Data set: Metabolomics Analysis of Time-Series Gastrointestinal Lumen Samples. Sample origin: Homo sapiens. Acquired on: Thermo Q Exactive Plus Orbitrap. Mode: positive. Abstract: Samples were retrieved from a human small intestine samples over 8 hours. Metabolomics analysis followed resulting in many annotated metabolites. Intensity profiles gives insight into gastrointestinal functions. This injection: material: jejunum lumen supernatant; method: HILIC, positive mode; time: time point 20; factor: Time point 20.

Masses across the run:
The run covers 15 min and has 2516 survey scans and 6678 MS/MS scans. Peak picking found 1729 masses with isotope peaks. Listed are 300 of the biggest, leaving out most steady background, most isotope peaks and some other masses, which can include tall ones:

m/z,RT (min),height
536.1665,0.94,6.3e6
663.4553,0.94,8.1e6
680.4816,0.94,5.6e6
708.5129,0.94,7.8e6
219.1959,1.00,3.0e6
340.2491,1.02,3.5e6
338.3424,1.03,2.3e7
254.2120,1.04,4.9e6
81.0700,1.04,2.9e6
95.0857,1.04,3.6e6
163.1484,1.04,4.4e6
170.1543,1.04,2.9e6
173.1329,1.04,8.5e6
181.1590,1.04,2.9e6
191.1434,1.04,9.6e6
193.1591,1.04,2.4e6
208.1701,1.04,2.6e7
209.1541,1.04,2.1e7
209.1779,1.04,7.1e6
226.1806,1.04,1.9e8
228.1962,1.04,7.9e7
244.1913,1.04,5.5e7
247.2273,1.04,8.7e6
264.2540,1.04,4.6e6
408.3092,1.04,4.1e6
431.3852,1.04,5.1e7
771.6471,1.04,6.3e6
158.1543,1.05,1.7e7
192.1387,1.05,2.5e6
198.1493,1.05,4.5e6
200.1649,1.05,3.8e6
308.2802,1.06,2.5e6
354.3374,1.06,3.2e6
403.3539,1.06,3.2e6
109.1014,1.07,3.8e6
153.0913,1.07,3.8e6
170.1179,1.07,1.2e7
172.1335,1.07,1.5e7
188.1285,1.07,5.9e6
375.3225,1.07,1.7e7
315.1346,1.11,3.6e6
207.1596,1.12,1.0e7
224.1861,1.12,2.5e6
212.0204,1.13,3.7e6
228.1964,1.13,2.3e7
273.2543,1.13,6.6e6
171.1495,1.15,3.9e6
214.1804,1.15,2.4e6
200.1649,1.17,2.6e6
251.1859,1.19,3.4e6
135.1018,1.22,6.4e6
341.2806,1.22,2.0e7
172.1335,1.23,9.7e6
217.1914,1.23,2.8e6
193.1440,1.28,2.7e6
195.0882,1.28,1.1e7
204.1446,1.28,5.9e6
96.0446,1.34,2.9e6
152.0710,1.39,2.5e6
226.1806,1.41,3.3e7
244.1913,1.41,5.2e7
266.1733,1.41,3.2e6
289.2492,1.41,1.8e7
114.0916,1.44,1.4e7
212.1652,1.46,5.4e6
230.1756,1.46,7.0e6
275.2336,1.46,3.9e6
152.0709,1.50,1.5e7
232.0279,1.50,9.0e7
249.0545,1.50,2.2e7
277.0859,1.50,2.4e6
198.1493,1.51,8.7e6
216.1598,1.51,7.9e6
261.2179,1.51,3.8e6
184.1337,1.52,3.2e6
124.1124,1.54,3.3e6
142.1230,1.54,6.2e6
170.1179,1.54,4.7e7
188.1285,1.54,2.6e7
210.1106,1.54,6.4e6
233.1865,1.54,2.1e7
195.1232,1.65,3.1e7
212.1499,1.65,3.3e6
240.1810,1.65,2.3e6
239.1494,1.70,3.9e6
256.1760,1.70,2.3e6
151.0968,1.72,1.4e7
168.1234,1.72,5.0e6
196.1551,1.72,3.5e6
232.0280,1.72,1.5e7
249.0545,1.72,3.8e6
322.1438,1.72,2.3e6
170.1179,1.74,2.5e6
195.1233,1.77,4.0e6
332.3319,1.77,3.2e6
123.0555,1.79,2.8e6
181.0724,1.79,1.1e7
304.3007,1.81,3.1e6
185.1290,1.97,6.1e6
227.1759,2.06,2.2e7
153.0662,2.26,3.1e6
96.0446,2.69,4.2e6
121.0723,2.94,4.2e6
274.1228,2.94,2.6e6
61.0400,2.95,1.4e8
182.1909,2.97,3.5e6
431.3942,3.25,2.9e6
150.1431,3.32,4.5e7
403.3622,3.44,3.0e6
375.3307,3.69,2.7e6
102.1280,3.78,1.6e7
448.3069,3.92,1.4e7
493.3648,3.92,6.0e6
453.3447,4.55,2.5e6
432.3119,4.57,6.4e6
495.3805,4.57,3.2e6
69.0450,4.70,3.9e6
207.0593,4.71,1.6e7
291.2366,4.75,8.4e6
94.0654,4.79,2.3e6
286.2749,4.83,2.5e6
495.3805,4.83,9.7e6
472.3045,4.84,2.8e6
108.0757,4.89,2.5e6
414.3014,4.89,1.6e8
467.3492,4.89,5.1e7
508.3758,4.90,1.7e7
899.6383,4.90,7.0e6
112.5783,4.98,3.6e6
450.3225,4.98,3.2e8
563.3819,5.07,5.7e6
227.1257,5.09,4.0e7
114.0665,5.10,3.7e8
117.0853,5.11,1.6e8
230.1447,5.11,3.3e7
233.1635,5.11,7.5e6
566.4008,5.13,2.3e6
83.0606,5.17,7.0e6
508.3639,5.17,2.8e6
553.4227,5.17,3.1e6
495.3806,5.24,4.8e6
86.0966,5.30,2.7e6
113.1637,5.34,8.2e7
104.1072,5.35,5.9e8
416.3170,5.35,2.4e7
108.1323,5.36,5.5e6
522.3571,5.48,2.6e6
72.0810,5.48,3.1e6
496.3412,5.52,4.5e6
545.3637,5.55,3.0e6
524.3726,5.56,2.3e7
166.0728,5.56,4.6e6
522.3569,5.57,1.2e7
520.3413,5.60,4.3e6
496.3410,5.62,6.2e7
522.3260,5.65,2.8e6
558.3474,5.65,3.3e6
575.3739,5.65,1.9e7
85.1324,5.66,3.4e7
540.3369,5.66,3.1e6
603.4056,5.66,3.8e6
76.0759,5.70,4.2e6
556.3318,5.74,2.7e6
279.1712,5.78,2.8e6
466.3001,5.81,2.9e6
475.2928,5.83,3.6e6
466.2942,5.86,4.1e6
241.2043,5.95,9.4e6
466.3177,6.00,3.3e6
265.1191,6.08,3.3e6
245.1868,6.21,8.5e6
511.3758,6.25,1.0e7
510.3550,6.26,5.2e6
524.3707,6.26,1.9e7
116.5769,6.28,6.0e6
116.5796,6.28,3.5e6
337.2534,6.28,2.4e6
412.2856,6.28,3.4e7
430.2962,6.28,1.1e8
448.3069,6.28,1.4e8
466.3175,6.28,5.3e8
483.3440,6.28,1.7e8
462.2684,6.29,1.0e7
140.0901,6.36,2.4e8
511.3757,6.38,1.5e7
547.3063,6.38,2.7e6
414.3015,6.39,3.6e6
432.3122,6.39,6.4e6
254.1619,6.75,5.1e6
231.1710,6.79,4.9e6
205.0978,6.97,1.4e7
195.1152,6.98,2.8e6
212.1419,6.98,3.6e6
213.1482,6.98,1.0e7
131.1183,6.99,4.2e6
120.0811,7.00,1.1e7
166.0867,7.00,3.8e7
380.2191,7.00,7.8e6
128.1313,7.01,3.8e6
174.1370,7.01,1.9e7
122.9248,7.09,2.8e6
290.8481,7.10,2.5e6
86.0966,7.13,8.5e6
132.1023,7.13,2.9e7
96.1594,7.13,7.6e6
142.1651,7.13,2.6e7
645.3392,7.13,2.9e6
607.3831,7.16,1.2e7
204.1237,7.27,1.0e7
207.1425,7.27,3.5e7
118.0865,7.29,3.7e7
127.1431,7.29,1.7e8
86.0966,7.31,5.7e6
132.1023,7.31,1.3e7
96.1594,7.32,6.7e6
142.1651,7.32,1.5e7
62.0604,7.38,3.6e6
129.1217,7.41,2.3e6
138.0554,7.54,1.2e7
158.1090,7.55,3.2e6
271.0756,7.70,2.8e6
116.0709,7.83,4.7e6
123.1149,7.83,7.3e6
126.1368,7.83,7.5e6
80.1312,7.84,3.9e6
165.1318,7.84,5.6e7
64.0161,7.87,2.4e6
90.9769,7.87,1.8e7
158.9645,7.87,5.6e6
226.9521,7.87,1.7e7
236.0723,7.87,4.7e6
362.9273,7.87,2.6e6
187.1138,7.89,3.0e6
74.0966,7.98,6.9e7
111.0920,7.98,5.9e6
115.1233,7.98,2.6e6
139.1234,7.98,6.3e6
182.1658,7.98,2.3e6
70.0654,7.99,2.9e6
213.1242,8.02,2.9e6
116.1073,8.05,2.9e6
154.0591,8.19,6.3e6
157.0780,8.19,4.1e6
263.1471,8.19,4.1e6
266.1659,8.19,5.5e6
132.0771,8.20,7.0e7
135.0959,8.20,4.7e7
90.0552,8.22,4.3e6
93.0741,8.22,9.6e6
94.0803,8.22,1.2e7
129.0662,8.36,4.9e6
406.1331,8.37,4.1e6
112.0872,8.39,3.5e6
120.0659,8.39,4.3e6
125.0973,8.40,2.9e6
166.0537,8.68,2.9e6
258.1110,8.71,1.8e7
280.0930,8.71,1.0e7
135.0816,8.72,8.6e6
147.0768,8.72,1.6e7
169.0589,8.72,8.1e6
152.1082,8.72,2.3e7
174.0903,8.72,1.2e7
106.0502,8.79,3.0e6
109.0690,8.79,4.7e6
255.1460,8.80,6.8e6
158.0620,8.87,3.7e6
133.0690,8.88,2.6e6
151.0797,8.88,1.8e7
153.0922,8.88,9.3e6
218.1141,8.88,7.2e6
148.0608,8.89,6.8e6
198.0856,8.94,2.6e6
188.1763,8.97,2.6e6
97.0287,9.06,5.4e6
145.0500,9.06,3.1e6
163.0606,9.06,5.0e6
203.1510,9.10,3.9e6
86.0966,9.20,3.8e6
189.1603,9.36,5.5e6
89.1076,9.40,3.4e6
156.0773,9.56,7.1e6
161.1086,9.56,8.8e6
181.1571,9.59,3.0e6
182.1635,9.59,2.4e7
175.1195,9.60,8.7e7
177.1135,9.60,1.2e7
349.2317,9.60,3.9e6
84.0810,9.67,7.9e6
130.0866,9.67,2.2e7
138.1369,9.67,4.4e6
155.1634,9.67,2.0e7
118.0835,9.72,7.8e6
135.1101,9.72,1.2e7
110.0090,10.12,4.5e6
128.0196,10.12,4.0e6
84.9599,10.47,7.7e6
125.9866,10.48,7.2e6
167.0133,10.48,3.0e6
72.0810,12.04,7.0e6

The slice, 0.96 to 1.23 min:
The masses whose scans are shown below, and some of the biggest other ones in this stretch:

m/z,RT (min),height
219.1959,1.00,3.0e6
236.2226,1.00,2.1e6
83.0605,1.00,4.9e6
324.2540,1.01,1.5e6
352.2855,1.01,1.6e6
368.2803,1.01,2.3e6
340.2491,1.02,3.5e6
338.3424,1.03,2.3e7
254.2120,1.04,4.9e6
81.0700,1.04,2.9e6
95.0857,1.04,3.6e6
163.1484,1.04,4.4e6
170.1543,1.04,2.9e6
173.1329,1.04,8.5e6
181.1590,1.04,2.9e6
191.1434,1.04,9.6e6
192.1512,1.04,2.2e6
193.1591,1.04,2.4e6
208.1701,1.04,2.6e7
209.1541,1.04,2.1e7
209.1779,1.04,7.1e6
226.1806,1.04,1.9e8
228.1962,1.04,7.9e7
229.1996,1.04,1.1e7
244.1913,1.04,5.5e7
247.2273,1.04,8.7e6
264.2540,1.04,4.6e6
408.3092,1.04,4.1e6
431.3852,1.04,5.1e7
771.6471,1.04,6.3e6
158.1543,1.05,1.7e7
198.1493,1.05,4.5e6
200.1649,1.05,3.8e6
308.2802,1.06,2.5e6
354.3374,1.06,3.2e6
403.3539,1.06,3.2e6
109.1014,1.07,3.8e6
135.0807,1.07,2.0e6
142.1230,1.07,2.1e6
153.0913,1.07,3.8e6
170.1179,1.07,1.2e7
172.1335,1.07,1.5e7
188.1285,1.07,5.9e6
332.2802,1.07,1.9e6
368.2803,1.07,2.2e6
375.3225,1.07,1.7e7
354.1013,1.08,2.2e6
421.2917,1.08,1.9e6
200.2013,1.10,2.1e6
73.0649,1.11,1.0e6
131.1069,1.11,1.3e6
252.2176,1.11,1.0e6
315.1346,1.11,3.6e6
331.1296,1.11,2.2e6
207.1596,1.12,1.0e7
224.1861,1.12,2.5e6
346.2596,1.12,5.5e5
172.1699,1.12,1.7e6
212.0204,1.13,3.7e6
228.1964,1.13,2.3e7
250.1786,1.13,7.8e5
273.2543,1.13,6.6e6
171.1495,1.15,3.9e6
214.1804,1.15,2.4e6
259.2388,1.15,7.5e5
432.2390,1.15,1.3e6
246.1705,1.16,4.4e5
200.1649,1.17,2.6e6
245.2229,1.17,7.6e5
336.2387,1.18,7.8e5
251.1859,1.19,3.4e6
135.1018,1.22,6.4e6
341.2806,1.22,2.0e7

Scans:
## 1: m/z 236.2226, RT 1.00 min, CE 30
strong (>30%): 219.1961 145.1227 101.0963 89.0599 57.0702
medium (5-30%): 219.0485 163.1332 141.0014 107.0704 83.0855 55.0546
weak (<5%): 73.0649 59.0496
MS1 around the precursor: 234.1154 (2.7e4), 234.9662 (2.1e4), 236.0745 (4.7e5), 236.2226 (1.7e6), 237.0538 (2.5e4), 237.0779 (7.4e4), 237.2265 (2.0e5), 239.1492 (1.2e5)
[M+NH4]+ of C12H26O3, probably 1-[2-(2-butoxyethoxy)ethoxy]butane, CCCCOCCOCCOCCCC. (p = 0.79).
Annotated peaks:
  m/z 55.0546 C4H7+
  m/z 57.0702 C4H9+ (*CCCC)
  m/z 83.0855 C6H11+
  m/z 101.0963 C6H13O+ (*CCOCCCC)
  m/z 107.0704 C4H11O3+
  m/z 163.1332 C8H19O3+ (*OCCOCCOCCCC)
  m/z 219.1961 C12H27O3+ (NH3 lost)
Ranked candidates for C12H26O3 [M+NH4]+:
  1-[2-(2-butoxyethoxy)ethoxy]butane, CCCCOCCOCCOCCCC 79%
  none of these 21%

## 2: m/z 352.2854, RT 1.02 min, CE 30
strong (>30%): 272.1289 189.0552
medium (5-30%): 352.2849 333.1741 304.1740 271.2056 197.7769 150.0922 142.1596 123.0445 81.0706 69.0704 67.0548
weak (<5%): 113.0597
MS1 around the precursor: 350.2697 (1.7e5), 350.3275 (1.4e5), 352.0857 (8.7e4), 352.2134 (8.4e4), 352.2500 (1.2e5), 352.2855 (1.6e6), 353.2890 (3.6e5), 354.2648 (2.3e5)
Composition C21H38NO3+; not identified further. This scan alone may not settle the call.

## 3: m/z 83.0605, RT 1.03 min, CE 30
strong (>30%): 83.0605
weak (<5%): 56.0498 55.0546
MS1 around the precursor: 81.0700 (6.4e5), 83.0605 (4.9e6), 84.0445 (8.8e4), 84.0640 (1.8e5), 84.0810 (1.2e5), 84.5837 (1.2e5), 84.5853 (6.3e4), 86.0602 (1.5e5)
Ion C4H7N2+, likely [M+H]+ of C4H6N2; structure open. (p = 0.93).
Annotated peaks:
  m/z 56.0498 C3H6N+ (HCN lost)
  m/z 83.0605 C4H7N2+ precursor
Ranked candidates for C4H6N2 [M+H]+:
  Fomepizole, Cc1cn[nH]c1 35%
  4-methylimidazole, Cc1cnc[nH]1 5%
  N-methylpyrazole, Cn1cccn1 4%
  5-methyl-1H-pyrazole, Cc1ccn[nH]1 3%
  1-Methylimidazole, Cn1ccnc1 3%
  none of these 50%

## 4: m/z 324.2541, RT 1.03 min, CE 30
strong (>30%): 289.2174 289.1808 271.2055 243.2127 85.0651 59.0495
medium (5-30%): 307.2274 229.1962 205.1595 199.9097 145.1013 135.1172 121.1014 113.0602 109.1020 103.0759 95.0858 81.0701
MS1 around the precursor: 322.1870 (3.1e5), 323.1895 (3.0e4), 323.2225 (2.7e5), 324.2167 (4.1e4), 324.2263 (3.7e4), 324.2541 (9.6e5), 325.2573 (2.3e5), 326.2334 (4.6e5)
Ion C19H34NO3+, likely [M+NH4]+ of C19H30O3; structure open. This scan alone may not settle the call. (p = 0.88).
Annotated peaks:
  m/z 59.0495 C3H7O+
  m/z 81.0701 C6H9+
  m/z 85.0651 C5H9O+
  m/z 95.0858 C7H11+
  m/z 103.0759 C5H11O2+
  m/z 109.1020 C8H13+
  m/z 113.0602 C6H9O2+
  m/z 121.1014 C9H13+
  m/z 135.1172 C10H15+
  m/z 145.1013 C11H13+
  m/z 205.1595 C14H21O+
  m/z 229.1962 C17H25+
  m/z 271.2055 C19H27O+ (2 H2O + NH3 lost)
  m/z 289.2174 C19H29O2+ (H2O + NH3 lost)
  m/z 307.2274 C19H31O3+ (NH3 lost)
Ranked candidates for C19H30O3 [M+NH4]+:
  Oxandrolone, CC12COC(=O)CC1CCC1C2CCC2(C)C1CCC2(C)O 12%
  CC12CCC(=O)OC1CCC1C2CCC2(C)C1CCC2(C)O 8%
  none of these 80%

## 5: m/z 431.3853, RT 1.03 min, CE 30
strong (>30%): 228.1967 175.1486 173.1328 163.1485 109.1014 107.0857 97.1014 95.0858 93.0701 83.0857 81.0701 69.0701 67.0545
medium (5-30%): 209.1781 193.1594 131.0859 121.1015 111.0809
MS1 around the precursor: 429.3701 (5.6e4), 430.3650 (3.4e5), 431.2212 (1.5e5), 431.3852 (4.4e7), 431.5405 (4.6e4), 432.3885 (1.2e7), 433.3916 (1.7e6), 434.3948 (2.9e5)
Tentative composition C24H51N2O4+. This scan alone may not settle the call. (p = 0.78).
Annotated peaks:
  m/z 67.0545 C5H7+
  m/z 69.0701 C5H9+
  m/z 81.0701 C6H9+
  m/z 83.0857 C6H11+
  m/z 93.0701 C7H9+
  m/z 95.0858 C7H11+
  m/z 97.1014 C7H13+
  m/z 107.0857 C8H11+
  m/z 109.1014 C8H13+
  m/z 111.0809 C7H11O+
  m/z 121.1015 C9H13+
  m/z 131.0859 C10H11+
  m/z 163.1485 C12H19+
  m/z 173.1328 C13H17+
  m/z 175.1486 C13H19+
  m/z 193.1594 C13H21O+
  m/z 228.1967 C13H26NO2+

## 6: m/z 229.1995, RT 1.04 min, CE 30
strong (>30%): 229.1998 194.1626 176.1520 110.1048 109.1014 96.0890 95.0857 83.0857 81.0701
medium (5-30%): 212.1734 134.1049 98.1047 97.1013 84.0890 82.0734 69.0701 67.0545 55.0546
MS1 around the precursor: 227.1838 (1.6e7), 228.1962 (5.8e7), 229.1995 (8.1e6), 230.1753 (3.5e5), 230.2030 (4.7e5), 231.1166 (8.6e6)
Composition C13H26NO2+; not identified further. What was isolated is the M+1 isotope of that ion.

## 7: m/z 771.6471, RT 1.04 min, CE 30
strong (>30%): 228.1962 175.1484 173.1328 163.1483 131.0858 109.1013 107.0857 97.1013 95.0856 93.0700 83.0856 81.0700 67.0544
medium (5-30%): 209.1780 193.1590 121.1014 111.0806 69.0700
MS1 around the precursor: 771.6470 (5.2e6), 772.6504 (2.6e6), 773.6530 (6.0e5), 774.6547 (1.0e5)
By mass alone: 173.1328 C13H17+, 163.1483 C12H19+, 131.0858 C10H11+, 121.1014 C9H13+, 111.0806 C7H11O+, 109.1013 C8H13+, 107.0857 C8H11+, 97.1013 C7H13+, 95.0856 C7H11+, 93.0700 C7H9+, 83.0856 C6H11+, 81.0700 C6H9+, 69.0700 C5H9+, 67.0544 C5H7+.

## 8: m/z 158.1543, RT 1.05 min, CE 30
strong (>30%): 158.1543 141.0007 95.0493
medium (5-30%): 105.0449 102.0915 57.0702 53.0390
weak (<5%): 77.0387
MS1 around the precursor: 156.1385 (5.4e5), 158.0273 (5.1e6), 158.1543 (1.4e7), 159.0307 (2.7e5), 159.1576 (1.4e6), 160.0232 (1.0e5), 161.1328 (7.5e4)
Ion C9H20NO+, likely [M+H]+ of C9H19NO; structure open.

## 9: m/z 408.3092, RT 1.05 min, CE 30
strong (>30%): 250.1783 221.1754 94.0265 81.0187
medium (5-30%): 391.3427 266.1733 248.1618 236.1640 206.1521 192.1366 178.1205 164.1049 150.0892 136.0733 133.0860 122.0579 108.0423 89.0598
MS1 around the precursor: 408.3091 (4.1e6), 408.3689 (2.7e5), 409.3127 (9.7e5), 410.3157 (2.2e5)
By mass alone: 133.0860 C6H13O3+, 89.0598 C4H9O2+. Formula candidates: C22H43NNaO4+ 0.45.

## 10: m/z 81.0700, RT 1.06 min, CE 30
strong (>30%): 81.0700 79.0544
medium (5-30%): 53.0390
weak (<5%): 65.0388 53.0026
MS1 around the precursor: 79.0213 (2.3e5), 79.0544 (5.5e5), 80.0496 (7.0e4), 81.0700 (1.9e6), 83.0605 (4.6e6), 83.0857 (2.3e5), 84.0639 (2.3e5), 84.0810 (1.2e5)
Appears at about the same time as scan 5, whose fragments include this mass, so it may be a piece formed before the scan. From this scan alone: Composition C6H9+; not identified further.

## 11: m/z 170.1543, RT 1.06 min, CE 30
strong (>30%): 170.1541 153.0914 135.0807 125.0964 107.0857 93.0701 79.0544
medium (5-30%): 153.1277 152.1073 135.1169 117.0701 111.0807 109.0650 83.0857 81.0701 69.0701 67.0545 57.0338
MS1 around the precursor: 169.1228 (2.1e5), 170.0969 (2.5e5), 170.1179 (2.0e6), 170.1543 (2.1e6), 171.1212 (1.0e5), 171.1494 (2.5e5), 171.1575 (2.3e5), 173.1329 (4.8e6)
Composition C10H20NO+; not identified further. (p = 0.94) The spectrum may be mixed.
Annotated peaks:
  m/z 57.0338 C3H5O+
  m/z 67.0545 C5H7+
  m/z 69.0701 C5H9+
  m/z 79.0544 C6H7+
  m/z 81.0701 C6H9+ (C4H11NO lost)
  m/z 83.0857 C6H11+ (C4H9NO lost)
  m/z 93.0701 C7H9+
  m/z 107.0857 C8H11+
  m/z 111.0807 C7H11O+ (C3H9N lost)
  m/z 125.0964 C8H13O+ (C2H7N lost)
  m/z 135.1169 C10H15+ (H2O + NH3 lost)
  m/z 153.1277 C10H17O+ (NH3 lost)
  m/z 170.1541 C10H20NO+ precursor

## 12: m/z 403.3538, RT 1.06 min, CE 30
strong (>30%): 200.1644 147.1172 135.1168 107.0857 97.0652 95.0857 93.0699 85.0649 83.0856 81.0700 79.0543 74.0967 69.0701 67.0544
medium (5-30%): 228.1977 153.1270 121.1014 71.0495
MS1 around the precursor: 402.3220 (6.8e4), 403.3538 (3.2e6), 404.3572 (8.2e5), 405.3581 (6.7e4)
Formula candidates: C22H47N2O4+ 0.70. Assuming C22H47N2O4+: assigned product ions: 200.1644 C11H22NO2+, 153.1270 C10H17O+, 147.1172 C11H15+, 135.1168 C10H15+, 121.1014 C9H13+, 107.0857 C8H11+, 97.0652 C6H9O+, 95.0857 C7H11+, 93.0699 C7H9+, 85.0649 C5H9O+, 83.0856 C6H11+, 81.0700 C6H9+, 79.0543 C6H7+, 74.0967 C4H12N+, 71.0495 C4H7O+, 69.0701 C5H9+, 67.0544 C5H7+.

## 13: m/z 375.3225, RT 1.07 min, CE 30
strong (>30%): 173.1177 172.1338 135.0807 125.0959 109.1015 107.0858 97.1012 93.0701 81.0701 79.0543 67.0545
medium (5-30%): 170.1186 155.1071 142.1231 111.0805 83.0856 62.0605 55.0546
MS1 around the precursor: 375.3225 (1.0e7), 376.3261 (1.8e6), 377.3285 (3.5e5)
Formula candidates: C20H43N2O4+ 0.76. Assuming C20H43N2O4+: assigned product ions: 173.1177 C9H17O3+, 172.1338 C9H18NO2+, 170.1186 C9H16NO2+, 155.1071 C9H15O2+, 142.1231 C8H16NO+, 135.0807 C9H11O+, 125.0959 C8H13O+, 111.0805 C7H11O+, 109.1015 C8H13+, 107.0858 C8H11+, 97.1012 C7H13+, 93.0701 C7H9+, 83.0856 C6H11+, 81.0701 C6H9+, 79.0543 C6H7+, 67.0545 C5H7+, 62.0605 C2H8NO+, 55.0546 C4H7+.

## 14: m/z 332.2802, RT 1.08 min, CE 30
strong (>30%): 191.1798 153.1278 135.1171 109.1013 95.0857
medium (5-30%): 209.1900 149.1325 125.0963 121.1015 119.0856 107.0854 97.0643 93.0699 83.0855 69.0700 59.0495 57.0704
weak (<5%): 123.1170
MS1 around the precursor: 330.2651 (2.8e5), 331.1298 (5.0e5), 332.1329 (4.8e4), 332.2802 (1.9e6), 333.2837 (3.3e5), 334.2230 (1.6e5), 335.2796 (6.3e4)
Ion C18H38NO4+, likely [M+NH4]+ of C18H34O4; structure open. (p = 0.89).
Annotated peaks:
  m/z 57.0704 C4H9+
  m/z 59.0495 C3H7O+
  m/z 69.0700 C5H9+
  m/z 83.0855 C6H11+
  m/z 93.0699 C7H9+
  m/z 95.0857 C7H11+
  m/z 97.0643 C6H9O+
  m/z 107.0854 C8H11+
  m/z 109.1013 C8H13+
  m/z 119.0856 C9H11+
  m/z 121.1015 C9H13+
  m/z 123.1170 C9H15+
  m/z 125.0963 C8H13O+
  m/z 135.1171 C10H15+
  m/z 149.1325 C11H17+
  m/z 153.1278 C10H17O+
Ranked candidates for C18H34O4 [M+NH4]+:
  CC(C)CC(C)(C#CC(C)(CC(C)C)OCCO)OCCO 29%
  none of these 71%

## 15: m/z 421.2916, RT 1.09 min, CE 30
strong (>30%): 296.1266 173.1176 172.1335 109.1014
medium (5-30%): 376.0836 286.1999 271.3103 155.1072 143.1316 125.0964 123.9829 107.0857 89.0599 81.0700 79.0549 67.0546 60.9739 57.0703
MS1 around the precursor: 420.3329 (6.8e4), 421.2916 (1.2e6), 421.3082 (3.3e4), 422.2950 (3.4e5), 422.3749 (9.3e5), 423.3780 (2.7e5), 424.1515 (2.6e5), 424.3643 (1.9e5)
Formula candidates: C20H41N2O7+ 0.64. Assuming C20H41N2O7+: fragment formulas: 173.1176 C9H17O3+, 172.1335 C9H18NO2+, 155.1072 C9H15O2+, 125.0964 C8H13O+, 109.1014 C8H13+, 107.0857 C8H11+, 89.0599 C4H9O2+, 81.0700 C6H9+, 79.0549 C6H7+, 67.0546 C5H7+, 57.0703 C4H9+.

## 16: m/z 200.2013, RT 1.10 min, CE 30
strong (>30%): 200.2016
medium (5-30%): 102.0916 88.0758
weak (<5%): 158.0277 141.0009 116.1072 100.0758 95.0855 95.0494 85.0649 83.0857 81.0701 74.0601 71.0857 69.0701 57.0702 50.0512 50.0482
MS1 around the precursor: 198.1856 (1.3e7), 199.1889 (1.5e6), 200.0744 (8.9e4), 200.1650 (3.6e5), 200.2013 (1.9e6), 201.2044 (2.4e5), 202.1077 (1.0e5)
Likely Dodecanamide, CCCCCCCCCCCC(N)=O or a close isomer (C12H25NO, [M+H]+). (p = 0.75).
Annotated peaks:
  m/z 57.0702 C4H9+
  m/z 69.0701 C5H9+
  m/z 71.0857 C5H11+
  m/z 74.0601 C3H8NO+
  m/z 81.0701 C6H9+
  m/z 83.0857 C6H11+
  m/z 85.0649 C5H9O+
  m/z 88.0758 C4H10NO+
  m/z 95.0855 C7H11+
  m/z 100.0758 C5H10NO+
  m/z 102.0916 C5H12NO+ (C7H14 lost)
  m/z 116.1072 C6H14NO+ (C6H12 lost)
  m/z 200.2016 C12H26NO+ precursor

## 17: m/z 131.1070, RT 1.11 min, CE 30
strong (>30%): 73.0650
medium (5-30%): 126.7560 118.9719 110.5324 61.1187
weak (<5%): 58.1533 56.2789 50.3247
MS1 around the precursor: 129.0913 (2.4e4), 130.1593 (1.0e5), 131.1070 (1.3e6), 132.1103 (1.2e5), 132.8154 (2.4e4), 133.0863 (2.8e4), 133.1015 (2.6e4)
Ion C7H15O2+, likely [M+H]+ of C7H14O2; structure open. This scan alone may not settle the call. (p = 0.73).
Annotated peaks:
  m/z 73.0650 C4H9O+ (C3H6O lost)
Ranked candidates for C7H14O2 [M+H]+:
  4-methoxy-4-methylpentan-2-one, COC(C)(C)CC(C)=O 13%
  3-methoxypropoxycyclopropane, COCCCOC1CC1 4%
  none of these 83%

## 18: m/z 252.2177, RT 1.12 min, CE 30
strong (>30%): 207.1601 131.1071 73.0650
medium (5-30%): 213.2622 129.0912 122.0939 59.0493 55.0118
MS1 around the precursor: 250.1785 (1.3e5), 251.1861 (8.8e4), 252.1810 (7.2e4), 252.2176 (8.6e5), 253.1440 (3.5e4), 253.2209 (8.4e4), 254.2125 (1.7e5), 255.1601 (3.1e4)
Ion C12H30NO4+, likely [M+NH4]+ of C12H26O4; structure open. (p = 0.76). Likely class: Organooxygen compounds.
Annotated peaks:
  m/z 59.0493 C3H7O+
  m/z 73.0650 C4H9O+
  m/z 129.0912 C7H13O2+
  m/z 131.1071 C7H15O2+
  m/z 207.1601 C10H23O4+ (C2H7N lost)
Ranked candidates for C12H26O4 [M+NH4]+:
  2-[2-(2-ethoxypropoxy)propoxy]-1-methoxypropane, CCOC(C)COC(C)COC(C)COC 35%
  1-ethoxy-2-[2-(2-methoxypropoxy)propoxy]propane, CCOCC(C)OCC(C)OCC(C)OC 24%
  none of these 41%

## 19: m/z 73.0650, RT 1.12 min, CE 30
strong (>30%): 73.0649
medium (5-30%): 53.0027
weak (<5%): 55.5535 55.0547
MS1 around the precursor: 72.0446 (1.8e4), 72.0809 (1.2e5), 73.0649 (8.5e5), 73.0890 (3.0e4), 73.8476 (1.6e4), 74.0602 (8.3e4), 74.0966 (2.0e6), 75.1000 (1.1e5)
Appears at about the same time as scan 17, which has this ion among its fragments, so it may be a piece formed before the scan. From this scan alone: Ion C4H9O+, likely [M+H]+ of C4H8O; structure open.

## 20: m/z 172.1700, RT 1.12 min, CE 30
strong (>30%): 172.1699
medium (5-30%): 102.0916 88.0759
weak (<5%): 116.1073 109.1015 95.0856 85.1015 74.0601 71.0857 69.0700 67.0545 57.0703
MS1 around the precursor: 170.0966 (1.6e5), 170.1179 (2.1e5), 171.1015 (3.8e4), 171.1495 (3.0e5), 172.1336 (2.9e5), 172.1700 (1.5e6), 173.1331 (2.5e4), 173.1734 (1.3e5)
[M+H]+ of C10H21NO, probably Decanamide, CCCCCCCCCC(N)=O. (p = 0.72). Likely class: Fatty Acyls.
Annotated peaks:
  m/z 57.0703 C4H9+ (*CCCC)
  m/z 67.0545 C5H7+
  m/z 69.0700 C5H9+
  m/z 71.0857 C5H11+ (*CCCCC)
  m/z 74.0601 C3H8NO+ (C7H14 lost)
  m/z 85.1015 C6H13+ (*CCCCCC)
  m/z 88.0759 C4H10NO+ (*CCCC(N)=O)
  m/z 95.0856 C7H11+
  m/z 102.0916 C5H12NO+ (*CCCCC(N)=O)
  m/z 109.1015 C8H13+
  m/z 116.1073 C6H14NO+ (*CCCCCC(N)=O)
  m/z 172.1699 C10H22NO+ precursor
Ranked candidates for C10H21NO [M+H]+:
  Decanamide, CCCCCCCCCC(N)=O 72%
  none of these 28%

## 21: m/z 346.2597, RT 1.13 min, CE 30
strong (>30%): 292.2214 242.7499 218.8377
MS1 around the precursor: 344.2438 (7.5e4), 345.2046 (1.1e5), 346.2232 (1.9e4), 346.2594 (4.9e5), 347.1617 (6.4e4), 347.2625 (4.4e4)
Tentative composition C18H36NO5+. Another ion of the same compound would help confirm this.

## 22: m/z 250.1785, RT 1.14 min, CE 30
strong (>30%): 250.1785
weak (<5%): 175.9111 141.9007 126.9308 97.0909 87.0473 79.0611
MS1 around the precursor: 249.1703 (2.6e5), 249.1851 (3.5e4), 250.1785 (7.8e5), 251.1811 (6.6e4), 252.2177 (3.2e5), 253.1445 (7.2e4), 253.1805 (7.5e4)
Composition C13H25NNaO2+; not identified further. Another ion of the same compound would help confirm this.

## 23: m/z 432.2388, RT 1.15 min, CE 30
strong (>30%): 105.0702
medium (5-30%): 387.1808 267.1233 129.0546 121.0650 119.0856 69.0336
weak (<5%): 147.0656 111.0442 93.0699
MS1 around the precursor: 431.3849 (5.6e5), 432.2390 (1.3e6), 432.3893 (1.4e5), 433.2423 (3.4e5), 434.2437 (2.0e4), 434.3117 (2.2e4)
Tentative composition C24H34NO6+. (p = 0.85).
Annotated peaks:
  m/z 69.0336 C4H5O+
  m/z 105.0702 C8H9+
  m/z 119.0856 C9H11+
  m/z 121.0650 C8H9O+
  m/z 129.0546 C6H9O3+
  m/z 147.0656 C6H11O4+
  m/z 267.1233 C14H19O5+
  m/z 387.1808 C22H27O6+ (C2H7N lost)

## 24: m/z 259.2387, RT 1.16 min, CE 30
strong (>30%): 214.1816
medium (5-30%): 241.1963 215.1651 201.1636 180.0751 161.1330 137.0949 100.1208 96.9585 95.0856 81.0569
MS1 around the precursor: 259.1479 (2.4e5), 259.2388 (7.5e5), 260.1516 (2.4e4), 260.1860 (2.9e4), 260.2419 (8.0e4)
Tentative composition C14H31N2O2+.

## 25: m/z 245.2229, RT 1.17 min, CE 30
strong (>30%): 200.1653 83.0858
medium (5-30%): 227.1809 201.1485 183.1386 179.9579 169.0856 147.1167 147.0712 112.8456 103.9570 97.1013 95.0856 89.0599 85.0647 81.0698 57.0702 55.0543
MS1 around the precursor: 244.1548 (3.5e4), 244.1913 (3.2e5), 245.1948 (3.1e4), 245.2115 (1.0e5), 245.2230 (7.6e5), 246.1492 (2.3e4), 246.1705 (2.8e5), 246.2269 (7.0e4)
Tentative composition C13H29N2O2+. (p = 0.83).
Annotated peaks:
  m/z 55.0543 C4H7+
  m/z 57.0702 C4H9+
  m/z 81.0698 C6H9+
  m/z 83.0858 C6H11+
  m/z 85.0647 C5H9O+
  m/z 95.0856 C7H11+
  m/z 97.1013 C7H13+
  m/z 200.1653 C11H22NO2+ (C2H7N lost)

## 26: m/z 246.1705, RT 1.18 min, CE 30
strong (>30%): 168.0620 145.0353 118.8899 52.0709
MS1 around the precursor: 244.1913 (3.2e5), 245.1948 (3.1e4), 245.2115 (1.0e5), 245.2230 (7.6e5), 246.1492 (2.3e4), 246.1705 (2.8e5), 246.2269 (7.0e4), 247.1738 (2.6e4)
Tentative composition C12H24NO4+.

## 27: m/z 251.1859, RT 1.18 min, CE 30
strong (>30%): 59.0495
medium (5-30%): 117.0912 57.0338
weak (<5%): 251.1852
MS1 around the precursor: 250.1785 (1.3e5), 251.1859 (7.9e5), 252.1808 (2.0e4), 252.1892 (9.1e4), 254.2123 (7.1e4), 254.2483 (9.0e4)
Tentatively Tetrapropylene glycol, CC(O)COC(C)COC(C)COC(C)CO (C12H26O5, [M+H]+). (p = 0.53).
Annotated peaks:
  m/z 57.0338 C3H5O+
  m/z 59.0495 C3H7O+
  m/z 117.0912 C6H13O2+
  m/z 251.1852 C12H27O5+ precursor
Ranked candidates for C12H26O5 [M+H]+:
  Tetrapropylene glycol, CC(O)COC(C)COC(C)COC(C)CO 53%
  CC(O)COCC(C)OC(C)COCC(C)O 7%
  1-[2-[2-(2-hydroxypropoxy)propoxy]propoxy]propan-2-ol, CC(O)COCC(C)OCC(C)OCC(C)O 6%
  3-[3-[3-(3-hydroxypropoxy)propoxy]propoxy]propan-1-ol, OCCCOCCCOCCCOCCCO 4%
  none of these 30%

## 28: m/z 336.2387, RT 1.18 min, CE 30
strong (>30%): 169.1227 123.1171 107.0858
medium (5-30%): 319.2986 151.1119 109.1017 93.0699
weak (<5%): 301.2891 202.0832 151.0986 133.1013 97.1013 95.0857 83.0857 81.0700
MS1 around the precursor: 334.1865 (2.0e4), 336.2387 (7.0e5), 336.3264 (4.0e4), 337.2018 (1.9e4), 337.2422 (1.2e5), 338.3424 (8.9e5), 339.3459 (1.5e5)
Tentative composition C16H34NO6+. The call may need more than this one scan. (p = 0.73).
Annotated peaks:
  m/z 93.0699 C7H9+
  m/z 107.0858 C8H11+
  m/z 109.1017 C8H13+
  m/z 123.1171 C9H15+
  m/z 151.1119 C10H15O+
  m/z 169.1227 C10H17O2+

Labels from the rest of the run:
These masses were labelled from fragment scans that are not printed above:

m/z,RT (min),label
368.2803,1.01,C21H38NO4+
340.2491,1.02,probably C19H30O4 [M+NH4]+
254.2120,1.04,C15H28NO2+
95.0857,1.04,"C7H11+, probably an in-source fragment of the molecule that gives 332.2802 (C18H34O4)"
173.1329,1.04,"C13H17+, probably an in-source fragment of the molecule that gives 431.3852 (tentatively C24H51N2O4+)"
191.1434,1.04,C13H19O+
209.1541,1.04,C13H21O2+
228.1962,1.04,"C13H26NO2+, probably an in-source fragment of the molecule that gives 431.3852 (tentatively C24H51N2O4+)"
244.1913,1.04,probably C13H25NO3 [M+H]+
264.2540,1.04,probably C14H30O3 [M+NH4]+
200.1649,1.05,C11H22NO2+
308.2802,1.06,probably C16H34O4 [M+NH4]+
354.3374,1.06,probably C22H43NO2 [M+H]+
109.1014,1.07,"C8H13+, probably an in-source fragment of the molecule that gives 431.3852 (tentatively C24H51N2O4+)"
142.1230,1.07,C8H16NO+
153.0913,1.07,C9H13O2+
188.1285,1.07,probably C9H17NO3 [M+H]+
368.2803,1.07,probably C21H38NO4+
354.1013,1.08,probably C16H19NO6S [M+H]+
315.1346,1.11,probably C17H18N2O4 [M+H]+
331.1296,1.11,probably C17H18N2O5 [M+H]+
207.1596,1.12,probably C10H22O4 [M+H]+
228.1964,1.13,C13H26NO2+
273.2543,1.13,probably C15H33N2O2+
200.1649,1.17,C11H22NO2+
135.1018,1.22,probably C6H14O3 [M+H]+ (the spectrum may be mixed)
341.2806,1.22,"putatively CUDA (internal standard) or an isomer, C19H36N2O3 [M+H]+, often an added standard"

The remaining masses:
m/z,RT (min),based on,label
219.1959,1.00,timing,"probably [M+H]+ of the molecule that gives 236.2226 (likely 1-[2-(2-butoxyethoxy)ethoxy]butane), usually a lab contaminant"
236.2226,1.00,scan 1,"likely 1-[2-(2-butoxyethoxy)ethoxy]butane, C12H26O3 [M+NH4]+, usually a lab contaminant"
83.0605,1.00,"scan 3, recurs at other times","probably C4H6N2 [M+H]+ (perhaps background, or a peak's tail)"
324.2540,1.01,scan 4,probably C19H30O3 [M+NH4]+
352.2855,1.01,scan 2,probably C21H38NO3+
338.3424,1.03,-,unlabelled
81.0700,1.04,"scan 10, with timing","C6H9+, probably an in-source fragment of the molecule that gives 431.3852 (tentatively C24H51N2O4+)"
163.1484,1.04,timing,probably an in-source fragment of the molecule that gives 431.3852 (tentatively C24H51N2O4+)
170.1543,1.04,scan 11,"C10H20NO+ (the spectrum may be mixed), in a PEG-type series, so probably a contaminant"
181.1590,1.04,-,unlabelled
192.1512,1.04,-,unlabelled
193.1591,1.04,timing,probably an in-source fragment of the molecule that gives 431.3852 (tentatively C24H51N2O4+)
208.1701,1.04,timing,probably [M+H-2H2O]+ of the molecule that gives 244.1913 (C13H25NO3)
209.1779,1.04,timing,probably an in-source fragment of the molecule that gives 431.3852 (tentatively C24H51N2O4+)
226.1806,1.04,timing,probably [M+H-H2O]+ of the molecule that gives 244.1913 (C13H25NO3)
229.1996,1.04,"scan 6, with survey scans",probably an isotope peak of 228.1962
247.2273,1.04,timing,probably [M+H]+ of the molecule that gives 264.2540 (C14H30O3)
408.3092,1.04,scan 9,unlabelled
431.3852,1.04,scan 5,tentatively C24H51N2O4+
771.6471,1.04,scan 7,unlabelled
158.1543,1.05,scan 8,probably C9H19NO [M+H]+
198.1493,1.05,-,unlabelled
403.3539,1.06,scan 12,unlabelled
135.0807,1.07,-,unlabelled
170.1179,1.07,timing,probably [M+H-H2O]+ of the molecule that gives 188.1285 (C9H17NO3)
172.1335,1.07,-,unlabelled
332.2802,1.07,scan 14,probably C18H34O4 [M+NH4]+
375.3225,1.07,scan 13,unlabelled
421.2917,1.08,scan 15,unlabelled
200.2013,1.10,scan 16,"likely Dodecanamide or an isomer, C12H25NO [M+H]+, usually a lab contaminant"
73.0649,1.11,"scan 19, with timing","C4H9O+, probably an in-source fragment of the molecule that gives 131.1069 (C7H14O2)"
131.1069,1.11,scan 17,probably C7H14O2 [M+H]+
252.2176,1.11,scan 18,probably C12H26O4 [M+NH4]+
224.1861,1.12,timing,probably [M+NH4]+ of the molecule that gives 207.1596 (C10H22O4)
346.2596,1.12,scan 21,"tentatively C18H36NO5+, in a PEG-type series, so probably a contaminant"
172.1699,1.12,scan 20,"likely Decanamide, C10H21NO [M+H]+"
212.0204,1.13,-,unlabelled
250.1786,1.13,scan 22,probably C13H25NNaO2+
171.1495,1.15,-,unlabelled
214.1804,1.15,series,"likely a PEG-type polymer or detergent, in a series with steps of C2H4O"
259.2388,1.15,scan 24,tentatively C14H31N2O2+
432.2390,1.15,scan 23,tentatively C24H34NO6+
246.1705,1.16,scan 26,"tentatively C12H24NO4+, in a PEG-type series, so probably a contaminant"
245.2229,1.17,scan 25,tentatively C13H29N2O2+
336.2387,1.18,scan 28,tentatively C16H34NO6+
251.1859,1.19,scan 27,"tentatively Tetrapropylene glycol, C12H26O5 [M+H]+, usually a lab contaminant"

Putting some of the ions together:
- At 1.00 min, 2 masses probably come from one molecule, likely 1-[2-(2-butoxyethoxy)ethoxy]butane (C12H26O3), usually a lab contaminant: 236.2226 [M+NH4]+ and 219.1959 [M+H]+.
- At 1.04 min, 3 masses probably come from one molecule, C13H25NO3: 244.1913 [M+H]+, 226.1806 [M+H-H2O]+ and 208.1701 [M+H-2H2O]+.
- At 1.04 min, 2 masses probably come from one molecule, C14H30O3: 264.2540 [M+NH4]+ and 247.2273 [M+H]+.
- At 1.07 min, 2 masses probably come from one molecule, C18H34O4: 332.2802 [M+NH4]+ and 95.0857 fragment.
- At 1.07 min, 2 masses probably come from one molecule, C9H17NO3: 188.1285 [M+H]+ and 170.1179 [M+H-H2O]+.
- At 1.11 min, 2 masses probably come from one molecule, C7H14O2: 131.1069 [M+H]+ and 73.0649 fragment.
- At 1.12 min, 2 masses probably come from one molecule, C10H22O4: 207.1596 [M+H]+ and 224.1861 [M+NH4]+.